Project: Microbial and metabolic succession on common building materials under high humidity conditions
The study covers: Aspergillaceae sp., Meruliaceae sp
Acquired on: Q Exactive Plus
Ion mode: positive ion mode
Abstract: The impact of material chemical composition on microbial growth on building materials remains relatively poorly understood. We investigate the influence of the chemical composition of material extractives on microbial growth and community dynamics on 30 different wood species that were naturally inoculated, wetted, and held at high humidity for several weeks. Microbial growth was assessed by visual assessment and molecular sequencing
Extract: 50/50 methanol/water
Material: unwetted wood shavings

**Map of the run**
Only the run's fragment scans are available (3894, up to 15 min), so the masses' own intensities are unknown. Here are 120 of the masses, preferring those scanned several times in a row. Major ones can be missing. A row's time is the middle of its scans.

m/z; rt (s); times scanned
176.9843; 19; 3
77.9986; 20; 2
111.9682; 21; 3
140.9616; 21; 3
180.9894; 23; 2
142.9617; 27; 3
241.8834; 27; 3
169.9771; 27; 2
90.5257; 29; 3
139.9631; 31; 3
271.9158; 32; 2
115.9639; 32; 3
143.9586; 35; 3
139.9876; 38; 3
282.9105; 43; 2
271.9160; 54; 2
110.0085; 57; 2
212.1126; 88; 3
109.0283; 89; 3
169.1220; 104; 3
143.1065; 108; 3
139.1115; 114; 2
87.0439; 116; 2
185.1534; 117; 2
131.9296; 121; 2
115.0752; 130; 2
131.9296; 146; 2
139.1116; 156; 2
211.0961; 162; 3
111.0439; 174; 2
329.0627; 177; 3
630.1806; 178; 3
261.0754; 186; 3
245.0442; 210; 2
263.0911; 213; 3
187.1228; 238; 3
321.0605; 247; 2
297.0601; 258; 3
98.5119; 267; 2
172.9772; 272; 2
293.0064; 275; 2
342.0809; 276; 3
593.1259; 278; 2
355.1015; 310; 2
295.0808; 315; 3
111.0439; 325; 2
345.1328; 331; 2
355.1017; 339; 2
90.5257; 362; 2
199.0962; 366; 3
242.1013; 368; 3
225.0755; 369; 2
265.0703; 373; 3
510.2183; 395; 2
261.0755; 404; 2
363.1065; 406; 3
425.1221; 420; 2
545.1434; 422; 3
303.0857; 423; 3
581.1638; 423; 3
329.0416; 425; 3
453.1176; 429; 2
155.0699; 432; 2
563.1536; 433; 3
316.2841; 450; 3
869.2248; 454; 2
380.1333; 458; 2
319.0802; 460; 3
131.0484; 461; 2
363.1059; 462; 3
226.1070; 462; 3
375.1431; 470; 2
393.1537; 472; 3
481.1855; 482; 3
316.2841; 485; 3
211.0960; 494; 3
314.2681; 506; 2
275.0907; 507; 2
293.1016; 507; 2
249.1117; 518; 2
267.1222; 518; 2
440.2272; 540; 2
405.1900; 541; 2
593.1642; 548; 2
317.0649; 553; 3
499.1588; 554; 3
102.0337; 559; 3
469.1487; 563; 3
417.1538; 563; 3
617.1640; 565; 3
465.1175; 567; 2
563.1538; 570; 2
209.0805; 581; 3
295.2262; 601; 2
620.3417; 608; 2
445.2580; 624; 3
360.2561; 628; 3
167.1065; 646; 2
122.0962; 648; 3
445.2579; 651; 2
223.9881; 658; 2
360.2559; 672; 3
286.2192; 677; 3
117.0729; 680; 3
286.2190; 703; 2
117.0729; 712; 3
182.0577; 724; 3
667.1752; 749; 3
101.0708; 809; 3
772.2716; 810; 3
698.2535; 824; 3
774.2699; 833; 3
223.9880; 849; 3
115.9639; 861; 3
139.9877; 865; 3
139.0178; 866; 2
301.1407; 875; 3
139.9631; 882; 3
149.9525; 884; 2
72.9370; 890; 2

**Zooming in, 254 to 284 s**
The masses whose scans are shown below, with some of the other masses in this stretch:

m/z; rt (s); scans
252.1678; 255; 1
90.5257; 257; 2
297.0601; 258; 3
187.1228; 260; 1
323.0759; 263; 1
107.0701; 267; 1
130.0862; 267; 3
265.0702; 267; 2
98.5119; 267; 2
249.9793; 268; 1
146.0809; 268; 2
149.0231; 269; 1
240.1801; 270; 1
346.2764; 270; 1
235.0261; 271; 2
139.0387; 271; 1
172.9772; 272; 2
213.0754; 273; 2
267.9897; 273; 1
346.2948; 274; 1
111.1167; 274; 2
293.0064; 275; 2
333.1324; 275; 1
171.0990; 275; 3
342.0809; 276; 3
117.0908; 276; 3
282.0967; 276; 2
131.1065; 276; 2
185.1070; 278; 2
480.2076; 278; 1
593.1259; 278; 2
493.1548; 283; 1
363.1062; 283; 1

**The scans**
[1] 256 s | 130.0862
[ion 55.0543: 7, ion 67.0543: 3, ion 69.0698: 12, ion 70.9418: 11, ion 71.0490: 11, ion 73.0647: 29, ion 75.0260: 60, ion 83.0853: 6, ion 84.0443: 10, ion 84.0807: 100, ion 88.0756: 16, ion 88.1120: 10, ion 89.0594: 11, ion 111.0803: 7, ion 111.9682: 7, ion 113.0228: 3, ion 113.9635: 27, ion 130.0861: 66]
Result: Likely formula C6H11NO2 ([M+H]+, ion C6H12NO2+).
Peak assignments: 55.0543 = C4H7+ (C2H5NO2 lost); 69.0698 = C5H9+ (CH3NO2 lost); 71.0490 = C4H7O+ (C2H5NO lost); 73.0647 = C4H9O+ (C2H3NO lost); 84.0443 = C4H6NO+ (C2H6O lost); 84.0807 = C5H10N+ (CH2O2 lost); 88.0756 = C4H10NO+ (C2H2O lost); 89.0594 = C4H9O2+ (C2H3N lost); 130.0861 = precursor

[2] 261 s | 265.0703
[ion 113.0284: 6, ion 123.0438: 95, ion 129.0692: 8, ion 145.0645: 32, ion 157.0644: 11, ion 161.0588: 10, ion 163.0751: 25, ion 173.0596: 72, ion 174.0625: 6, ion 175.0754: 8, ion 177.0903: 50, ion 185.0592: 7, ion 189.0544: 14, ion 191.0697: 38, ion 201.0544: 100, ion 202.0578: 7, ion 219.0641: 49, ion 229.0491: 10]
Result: The ion is C13H13O6+.
Peak assignments: 123.0438 = C7H7O2+ (C6H6O4 lost); 129.0692 = C10H9+ (C3H4O6 lost); 145.0645 = C10H9O+ (C3H4O5 lost); 157.0644 = C11H9O+ (C2H4O5 lost); 161.0588 = C10H9O2+ (C3H4O4 lost); 163.0751 = C10H11O2+ (C3H2O4 lost); 173.0596 = C11H9O2+ (C2H4O4 lost); 175.0754 = C11H11O2+ (C2H2O4 lost); 177.0903 = C11H13O2+ (C2O4 lost); 185.0592 = C12H9O2+ (CH4O4 lost); 189.0544 = C11H9O3+ (C2H4O3 lost); 191.0697 = C11H11O3+ (C2H2O3 lost); 201.0544 = C12H9O3+ (CH2O2 + H2O lost); 219.0641 = C12H11O4+ (CH2O2 lost); 229.0491 = C13H9O4+ (2 H2O lost)

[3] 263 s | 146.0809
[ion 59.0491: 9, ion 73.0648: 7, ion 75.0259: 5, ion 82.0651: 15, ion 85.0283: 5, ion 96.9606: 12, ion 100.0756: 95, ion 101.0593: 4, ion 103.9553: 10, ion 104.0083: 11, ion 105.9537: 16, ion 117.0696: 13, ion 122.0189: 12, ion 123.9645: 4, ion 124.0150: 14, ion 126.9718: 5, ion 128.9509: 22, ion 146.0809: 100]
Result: Likely formula C6H11NO3 ([M+H]+, ion C6H12NO3+). Likely class: Carboxylic acids and derivatives.
Peak assignments: 59.0491 = C3H7O+ (C3H5NO2 lost); 73.0648 = C4H9O+ (C2H3NO2 lost); 82.0651 = C5H8N+ (CH2O2 + H2O lost); 85.0283 = C4H5O2+ (C2H7NO lost); 100.0756 = C5H10NO+ (CH2O2 lost); 101.0593 = C5H9O2+ (CH3NO lost); 146.0809 = precursor

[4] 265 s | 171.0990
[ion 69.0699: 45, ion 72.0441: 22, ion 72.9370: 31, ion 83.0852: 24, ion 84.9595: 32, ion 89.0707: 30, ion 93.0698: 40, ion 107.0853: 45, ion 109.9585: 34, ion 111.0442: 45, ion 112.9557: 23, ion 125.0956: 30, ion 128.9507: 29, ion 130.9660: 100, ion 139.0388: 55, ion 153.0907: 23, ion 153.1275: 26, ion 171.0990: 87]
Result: The ion is C7H16NaO3+. Another ion of the same compound would help confirm this. Some main peaks are unassigned, so the spectrum may be mixed.

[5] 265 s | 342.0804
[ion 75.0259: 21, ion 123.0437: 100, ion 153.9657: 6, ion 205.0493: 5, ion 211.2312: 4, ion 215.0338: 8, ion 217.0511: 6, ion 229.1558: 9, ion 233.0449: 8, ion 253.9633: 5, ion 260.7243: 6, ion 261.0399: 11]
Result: Best ion formula, uncertain: C14H16NO9+.
Peak assignments: 123.0437 = C7H7O2+; 205.0493 = C11H9O4+ (C3H7NO5 lost); 215.0338 = C12H7O4+; 233.0449 = C12H9O5+ (C2H7NO4 lost); 261.0399 = C13H9O6+

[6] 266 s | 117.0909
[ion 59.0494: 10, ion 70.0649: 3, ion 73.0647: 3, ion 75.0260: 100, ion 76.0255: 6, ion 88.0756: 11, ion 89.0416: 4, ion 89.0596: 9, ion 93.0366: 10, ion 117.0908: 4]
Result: The ion is C6H13O2+. This scan alone may not settle the call. Some main peaks are unassigned, so the spectrum may be mixed.

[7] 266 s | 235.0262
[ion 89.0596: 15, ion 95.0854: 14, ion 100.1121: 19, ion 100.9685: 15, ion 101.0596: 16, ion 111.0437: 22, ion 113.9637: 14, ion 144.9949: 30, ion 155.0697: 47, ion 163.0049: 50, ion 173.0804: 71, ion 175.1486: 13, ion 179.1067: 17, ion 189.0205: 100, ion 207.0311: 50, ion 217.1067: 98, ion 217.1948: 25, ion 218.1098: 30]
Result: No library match. No formula scored well. Losses from the precursor: CO to 207.0311, CH2O2 to 189.0205, SO3 to 155.0697. By mass alone: 111.0437 C6H7O2+, 101.0596 C5H9O2+, 95.0854 C7H11+, 89.0596 C4H9O2+.

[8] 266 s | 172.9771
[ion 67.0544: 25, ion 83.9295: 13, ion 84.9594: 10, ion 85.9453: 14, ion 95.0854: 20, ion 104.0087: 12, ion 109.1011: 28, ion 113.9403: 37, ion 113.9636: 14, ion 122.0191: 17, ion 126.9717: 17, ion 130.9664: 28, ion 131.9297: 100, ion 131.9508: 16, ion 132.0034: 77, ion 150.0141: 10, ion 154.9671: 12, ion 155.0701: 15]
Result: Probably not a sample metabolite as such: iron adduct ion, FeC4H7NO3+.

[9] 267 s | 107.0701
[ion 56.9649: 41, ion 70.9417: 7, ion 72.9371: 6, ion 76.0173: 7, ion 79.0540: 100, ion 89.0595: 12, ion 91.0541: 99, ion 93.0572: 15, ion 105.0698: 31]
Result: The ion is C4H11O3+. Some main peaks are unassigned, so the spectrum may be mixed.

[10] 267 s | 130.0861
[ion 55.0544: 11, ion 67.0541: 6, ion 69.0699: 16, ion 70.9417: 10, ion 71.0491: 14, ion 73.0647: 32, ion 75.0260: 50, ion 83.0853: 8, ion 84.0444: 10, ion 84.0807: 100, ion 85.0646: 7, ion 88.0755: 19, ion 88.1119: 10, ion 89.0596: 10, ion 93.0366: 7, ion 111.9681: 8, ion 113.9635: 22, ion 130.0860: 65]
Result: Likely formula C6H11NO2 ([M+H]+, ion C6H12NO2+).
Peak assignments: 55.0544 = C4H7+ (C2H5NO2 lost); 67.0541 = C5H7+ (CH5NO2 lost); 69.0699 = C5H9+ (CH3NO2 lost); 71.0491 = C4H7O+ (C2H5NO lost); 73.0647 = C4H9O+ (C2H3NO lost); 84.0444 = C4H6NO+ (C2H6O lost); 84.0807 = C5H10N+ (CH2O2 lost); 85.0646 = C5H9O+ (CH3NO lost); 88.0755 = C4H10NO+ (C2H2O lost); 89.0596 = C4H9O2+ (C2H3N lost); 130.0860 = precursor

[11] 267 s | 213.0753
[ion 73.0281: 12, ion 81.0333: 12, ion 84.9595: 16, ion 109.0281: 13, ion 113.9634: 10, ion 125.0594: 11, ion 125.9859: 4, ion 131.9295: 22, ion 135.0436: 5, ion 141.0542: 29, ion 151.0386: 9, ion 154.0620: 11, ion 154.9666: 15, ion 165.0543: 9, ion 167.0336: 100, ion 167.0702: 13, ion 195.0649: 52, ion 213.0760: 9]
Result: Likely formula C10H12O5 ([M+H]+, ion C10H13O5+). Likely class: Organooxygen compounds.
Peak assignments: 73.0281 = C3H5O2+ (C7H8O3 lost); 81.0333 = C5H5O+ (C5H8O4 lost); 109.0281 = C6H5O2+ (C4H8O3 lost); 125.0594 = C7H9O2+ (C3H4O3 lost); 135.0436 = C8H7O2+ (C2H6O3 lost); 141.0542 = C7H9O3+ (C3H4O2 lost); 151.0386 = C8H7O3+ (C2H6O2 lost); 154.0620 = C8H10O3+•; 165.0543 = C9H9O3+ (CH4O2 lost); 167.0336 = C8H7O4+ (C2H6O lost); 167.0702 = C9H11O3+ (CH2O2 lost); 195.0649 = C10H11O4+ (H2O lost); 213.0760 = precursor

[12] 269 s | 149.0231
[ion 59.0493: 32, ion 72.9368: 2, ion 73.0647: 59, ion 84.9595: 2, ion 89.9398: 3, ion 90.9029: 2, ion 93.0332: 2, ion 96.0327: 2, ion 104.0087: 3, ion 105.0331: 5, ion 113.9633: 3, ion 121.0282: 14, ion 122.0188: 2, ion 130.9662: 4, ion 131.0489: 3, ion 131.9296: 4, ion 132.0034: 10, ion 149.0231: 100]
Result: Best ion formula, uncertain: C8H5O3+. May be an in-source fragment.

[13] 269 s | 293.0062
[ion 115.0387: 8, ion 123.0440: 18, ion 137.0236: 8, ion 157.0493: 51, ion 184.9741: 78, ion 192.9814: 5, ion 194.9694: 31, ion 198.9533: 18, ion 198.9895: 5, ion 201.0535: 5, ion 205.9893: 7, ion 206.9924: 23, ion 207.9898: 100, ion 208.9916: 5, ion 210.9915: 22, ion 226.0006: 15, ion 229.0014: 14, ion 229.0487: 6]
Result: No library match. No formula scored well. By mass alone: 157.0493 C7H9O4+, 123.0440 C7H7O2+, 115.0387 C5H7O3+.

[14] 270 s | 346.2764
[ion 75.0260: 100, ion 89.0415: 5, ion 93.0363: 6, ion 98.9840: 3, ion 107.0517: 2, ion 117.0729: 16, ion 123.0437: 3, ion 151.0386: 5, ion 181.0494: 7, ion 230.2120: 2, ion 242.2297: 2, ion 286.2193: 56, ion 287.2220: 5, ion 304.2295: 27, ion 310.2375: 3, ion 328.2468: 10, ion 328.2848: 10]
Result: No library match. Tentative formulas, best first: C19H40NO2S+ 0.11. Losses from the precursor: C3H6 to 304.2295.

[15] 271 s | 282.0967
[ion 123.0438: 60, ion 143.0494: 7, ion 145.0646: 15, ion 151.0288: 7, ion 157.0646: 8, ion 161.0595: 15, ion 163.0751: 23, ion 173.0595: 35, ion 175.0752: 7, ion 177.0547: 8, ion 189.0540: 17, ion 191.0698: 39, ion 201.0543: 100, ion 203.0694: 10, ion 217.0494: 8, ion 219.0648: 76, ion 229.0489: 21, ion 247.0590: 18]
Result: The ion is C13H16NO6+.
Peak assignments: 123.0438 = C7H7O2+ (C6H9NO4 lost); 143.0494 = C10H7O+ (C3H9NO5 lost); 145.0646 = C10H9O+ (C3H7NO5 lost); 157.0646 = C11H9O+ (C2H7NO5 lost); 161.0595 = C10H9O2+ (C3H7NO4 lost); 163.0751 = C10H11O2+ (C3H5NO4 lost); 173.0595 = C11H9O2+ (C2H7NO4 lost); 175.0752 = C11H11O2+ (C2H5NO4 lost); 177.0547 = C10H9O3+ (C3H7NO3 lost); 189.0540 = C11H9O3+ (C2H7NO3 lost); 191.0698 = C11H11O3+ (C2H5NO3 lost); 201.0543 = C12H9O3+; 203.0694 = C12H11O3+ (CH5NO3 lost); 217.0494 = C12H9O4+; 219.0648 = C12H11O4+ (CH5NO2 lost); 229.0489 = C13H9O4+ (2 H2O + NH3 lost); 247.0590 = C13H11O5+ (H2O + NH3 lost)

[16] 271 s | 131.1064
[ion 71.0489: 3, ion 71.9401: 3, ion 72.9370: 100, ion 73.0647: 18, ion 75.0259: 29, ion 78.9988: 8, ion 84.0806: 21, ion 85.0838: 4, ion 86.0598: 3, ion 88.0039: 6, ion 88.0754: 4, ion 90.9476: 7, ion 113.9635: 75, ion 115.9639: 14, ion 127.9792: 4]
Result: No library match. No formula scored well. By mass alone: 84.0806 C5H10N+, 73.0647 C4H9O+.

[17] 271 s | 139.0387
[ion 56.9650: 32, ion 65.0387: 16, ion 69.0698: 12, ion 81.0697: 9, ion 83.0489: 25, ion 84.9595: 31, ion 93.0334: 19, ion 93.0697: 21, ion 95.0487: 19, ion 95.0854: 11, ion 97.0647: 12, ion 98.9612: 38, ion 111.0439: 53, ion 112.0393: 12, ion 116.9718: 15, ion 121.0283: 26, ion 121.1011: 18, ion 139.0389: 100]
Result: The ion is C7H7O3+.

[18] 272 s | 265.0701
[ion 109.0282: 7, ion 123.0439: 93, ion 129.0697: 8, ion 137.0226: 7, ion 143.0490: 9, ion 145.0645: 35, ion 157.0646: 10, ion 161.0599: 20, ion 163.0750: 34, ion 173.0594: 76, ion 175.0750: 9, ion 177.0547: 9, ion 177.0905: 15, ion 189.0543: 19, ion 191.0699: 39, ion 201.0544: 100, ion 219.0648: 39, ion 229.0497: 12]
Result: The ion is C13H13O6+.
Peak assignments: 109.0282 = C6H5O2+ (C7H8O4 lost); 123.0439 = C7H7O2+ (C6H6O4 lost); 129.0697 = C10H9+ (C3H4O6 lost); 137.0226 = C7H5O3+ (C6H8O3 lost); 143.0490 = C10H7O+ (C3H6O5 lost); 145.0645 = C10H9O+ (C3H4O5 lost); 157.0646 = C11H9O+ (C2H4O5 lost); 161.0599 = C10H9O2+ (C3H4O4 lost); 163.0750 = C10H11O2+ (C3H2O4 lost); 173.0594 = C11H9O2+ (C2H4O4 lost); 175.0750 = C11H11O2+ (C2H2O4 lost); 177.0547 = C10H9O3+ (C3H4O3 lost); 177.0905 = C11H13O2+ (C2O4 lost); 189.0543 = C11H9O3+ (C2H4O3 lost); 191.0699 = C11H11O3+ (C2H2O3 lost); 201.0544 = C12H9O3+ (CH2O2 + H2O lost); 219.0648 = C12H11O4+ (CH2O2 lost); 229.0497 = C13H9O4+ (2 H2O lost)

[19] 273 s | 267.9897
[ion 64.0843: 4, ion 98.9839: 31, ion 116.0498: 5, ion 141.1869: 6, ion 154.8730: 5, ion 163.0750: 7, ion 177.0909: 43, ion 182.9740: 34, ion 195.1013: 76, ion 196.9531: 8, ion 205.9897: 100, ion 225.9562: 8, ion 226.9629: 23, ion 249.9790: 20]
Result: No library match. No formula scored well. Losses from the precursor: H2O to 249.9790. By mass alone: 116.0498 C8H6N+.

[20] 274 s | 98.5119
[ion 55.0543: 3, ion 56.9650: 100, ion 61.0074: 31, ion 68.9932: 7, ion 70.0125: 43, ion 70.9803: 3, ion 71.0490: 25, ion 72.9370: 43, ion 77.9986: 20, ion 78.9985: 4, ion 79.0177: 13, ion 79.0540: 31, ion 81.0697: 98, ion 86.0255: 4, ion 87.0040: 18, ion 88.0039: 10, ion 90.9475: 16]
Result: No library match. No formula scored well.

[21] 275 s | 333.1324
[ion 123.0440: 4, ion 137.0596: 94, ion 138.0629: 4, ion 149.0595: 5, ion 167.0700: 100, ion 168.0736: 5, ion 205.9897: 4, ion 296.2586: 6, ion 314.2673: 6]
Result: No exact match. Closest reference: Epiafzelechin Trimethyl Ether, COc1ccc(C2Oc3cc(OC)cc(OC)c3CC2O)cc1 ([M+H]+ 317.1384), shifted by +15.9949 (+O). That gives C18H20O6 ([M+H]+). The scaffold is a hypothesis.
Peak assignments: 123.0440 = C7H7O2+; 137.0596 = C8H9O2+ (C10H12O4 lost); 167.0700 = C9H11O3+ (C9H10O3 lost)

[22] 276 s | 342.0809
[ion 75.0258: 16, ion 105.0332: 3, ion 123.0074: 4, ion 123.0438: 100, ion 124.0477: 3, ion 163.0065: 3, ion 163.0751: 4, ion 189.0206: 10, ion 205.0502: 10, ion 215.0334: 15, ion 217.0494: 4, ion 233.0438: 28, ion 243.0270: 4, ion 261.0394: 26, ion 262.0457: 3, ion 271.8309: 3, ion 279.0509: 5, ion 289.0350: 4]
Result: Best ion formula, uncertain: C14H16NO9+.
Peak assignments: 123.0438 = C7H7O2+; 163.0751 = C10H11O2+ (C4H5NO7 lost); 215.0334 = C12H7O4+; 233.0438 = C12H9O5+ (C2H7NO4 lost); 261.0394 = C13H9O6+

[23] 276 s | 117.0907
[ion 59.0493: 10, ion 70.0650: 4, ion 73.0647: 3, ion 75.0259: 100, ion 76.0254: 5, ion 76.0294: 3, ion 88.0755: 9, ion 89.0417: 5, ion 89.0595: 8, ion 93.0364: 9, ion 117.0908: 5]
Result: The ion is C6H13O2+. This scan alone may not settle the call. Some main peaks are unassigned, so the spectrum may be mixed.

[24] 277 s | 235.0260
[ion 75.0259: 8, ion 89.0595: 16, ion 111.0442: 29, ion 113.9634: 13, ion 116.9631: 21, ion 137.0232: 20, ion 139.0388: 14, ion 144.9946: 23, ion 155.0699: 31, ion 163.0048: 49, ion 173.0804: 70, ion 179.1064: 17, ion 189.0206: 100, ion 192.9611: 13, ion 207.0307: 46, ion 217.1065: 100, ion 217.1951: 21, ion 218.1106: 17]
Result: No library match. No formula scored well. Losses from the precursor: CO to 207.0307, CH2O2 to 189.0206, SO3 to 155.0699. By mass alone: 155.0699 C8H11O3+, 139.0388 C7H7O3+, 111.0442 C6H7O2+, 89.0595 C4H9O2+.

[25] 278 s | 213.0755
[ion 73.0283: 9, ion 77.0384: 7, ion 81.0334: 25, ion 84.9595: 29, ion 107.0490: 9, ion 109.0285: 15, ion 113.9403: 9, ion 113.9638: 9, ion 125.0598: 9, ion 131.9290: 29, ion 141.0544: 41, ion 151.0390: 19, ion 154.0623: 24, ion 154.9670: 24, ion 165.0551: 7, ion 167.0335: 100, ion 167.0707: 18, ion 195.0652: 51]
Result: Likely formula C10H12O5 ([M+H]+, ion C10H13O5+). Likely class: Organooxygen compounds.
Peak assignments: 73.0283 = C3H5O2+ (C7H8O3 lost); 77.0384 = C6H5+ (C4H8O5 lost); 81.0334 = C5H5O+ (C5H8O4 lost); 107.0490 = C7H7O+ (C3H6O4 lost); 109.0285 = C6H5O2+ (C4H8O3 lost); 125.0598 = C7H9O2+ (C3H4O3 lost); 141.0544 = C7H9O3+ (C3H4O2 lost); 151.0390 = C8H7O3+ (C2H6O2 lost); 154.0623 = C8H10O3+•; 165.0551 = C9H9O3+ (CH4O2 lost); 167.0335 = C8H7O4+ (C2H6O lost); 167.0707 = C9H11O3+ (CH2O2 lost); 195.0652 = C10H11O4+ (H2O lost)

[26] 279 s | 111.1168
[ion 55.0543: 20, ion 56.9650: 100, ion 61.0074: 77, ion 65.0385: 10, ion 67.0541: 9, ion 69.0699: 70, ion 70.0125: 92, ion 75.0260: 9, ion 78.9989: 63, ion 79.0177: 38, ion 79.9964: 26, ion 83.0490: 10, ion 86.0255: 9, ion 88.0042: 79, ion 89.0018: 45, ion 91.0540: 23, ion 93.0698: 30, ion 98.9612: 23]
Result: Best ion formula, uncertain: C8H15+. May be an in-source fragment. Some main peaks are unassigned, so the spectrum may be mixed.

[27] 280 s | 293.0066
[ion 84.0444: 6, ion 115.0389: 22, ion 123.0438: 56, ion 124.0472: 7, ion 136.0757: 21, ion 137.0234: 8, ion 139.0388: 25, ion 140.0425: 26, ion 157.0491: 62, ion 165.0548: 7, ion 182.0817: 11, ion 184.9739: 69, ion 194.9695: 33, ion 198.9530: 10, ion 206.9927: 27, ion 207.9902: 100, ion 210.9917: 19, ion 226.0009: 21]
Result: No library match. No formula scored well. By mass alone: 139.0388 C7H7O3+, 123.0438 C7H7O2+, 115.0389 C5H7O3+, 84.0444 C4H6NO+.

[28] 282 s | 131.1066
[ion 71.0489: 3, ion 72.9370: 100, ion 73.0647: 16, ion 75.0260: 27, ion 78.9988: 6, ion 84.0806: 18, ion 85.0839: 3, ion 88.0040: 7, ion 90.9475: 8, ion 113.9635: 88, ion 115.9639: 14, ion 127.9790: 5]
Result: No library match. No formula scored well. By mass alone: 84.0806 C5H10N+, 73.0647 C4H9O+.

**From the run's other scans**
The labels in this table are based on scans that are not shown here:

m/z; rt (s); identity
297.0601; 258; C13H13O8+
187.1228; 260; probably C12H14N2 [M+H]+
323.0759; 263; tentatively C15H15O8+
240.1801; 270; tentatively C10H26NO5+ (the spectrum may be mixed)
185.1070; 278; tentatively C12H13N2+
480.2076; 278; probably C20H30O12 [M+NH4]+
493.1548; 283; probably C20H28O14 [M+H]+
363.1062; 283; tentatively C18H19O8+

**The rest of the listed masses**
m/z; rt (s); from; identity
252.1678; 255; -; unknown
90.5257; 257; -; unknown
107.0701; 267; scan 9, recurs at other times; probably C4H11O3+ (the spectrum may be mixed) (perhaps background, or a peak's tail)
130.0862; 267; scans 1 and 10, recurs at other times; probably C6H11NO2 [M+H]+ (perhaps background, or a peak's tail)
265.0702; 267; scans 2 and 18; C13H13O6+
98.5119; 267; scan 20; unknown
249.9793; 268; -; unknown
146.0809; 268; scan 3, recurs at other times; probably C6H11NO3 [M+H]+ (perhaps background, or a peak's tail)
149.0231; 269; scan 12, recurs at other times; tentatively C8H5O3+ (perhaps background, or a peak's tail)
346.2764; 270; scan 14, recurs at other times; unknown (perhaps background, or a peak's tail)
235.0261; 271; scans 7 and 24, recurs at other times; unknown (perhaps background, or a peak's tail)
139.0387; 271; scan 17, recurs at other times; probably C7H7O3+ (perhaps background, or a peak's tail)
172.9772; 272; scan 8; probably an iron adduct ion
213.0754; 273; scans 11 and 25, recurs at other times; probably C10H12O5 [M+H]+ (perhaps background, or a peak's tail)
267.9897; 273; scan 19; unknown
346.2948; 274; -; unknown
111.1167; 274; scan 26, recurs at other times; tentatively C8H15+ (the spectrum may be mixed) (perhaps background, or a peak's tail)
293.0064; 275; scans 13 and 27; unknown
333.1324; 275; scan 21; probably C18H20O6 [M+H]+
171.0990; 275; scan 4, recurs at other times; probably C7H16NaO3+ (the spectrum may be mixed) (perhaps background, or a peak's tail)
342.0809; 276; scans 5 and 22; tentatively C14H16NO9+
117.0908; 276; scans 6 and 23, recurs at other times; probably C6H13O2+ (the spectrum may be mixed) (perhaps background, or a peak's tail)
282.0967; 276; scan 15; C13H16NO6+
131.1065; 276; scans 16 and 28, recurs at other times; unknown (perhaps background, or a peak's tail)
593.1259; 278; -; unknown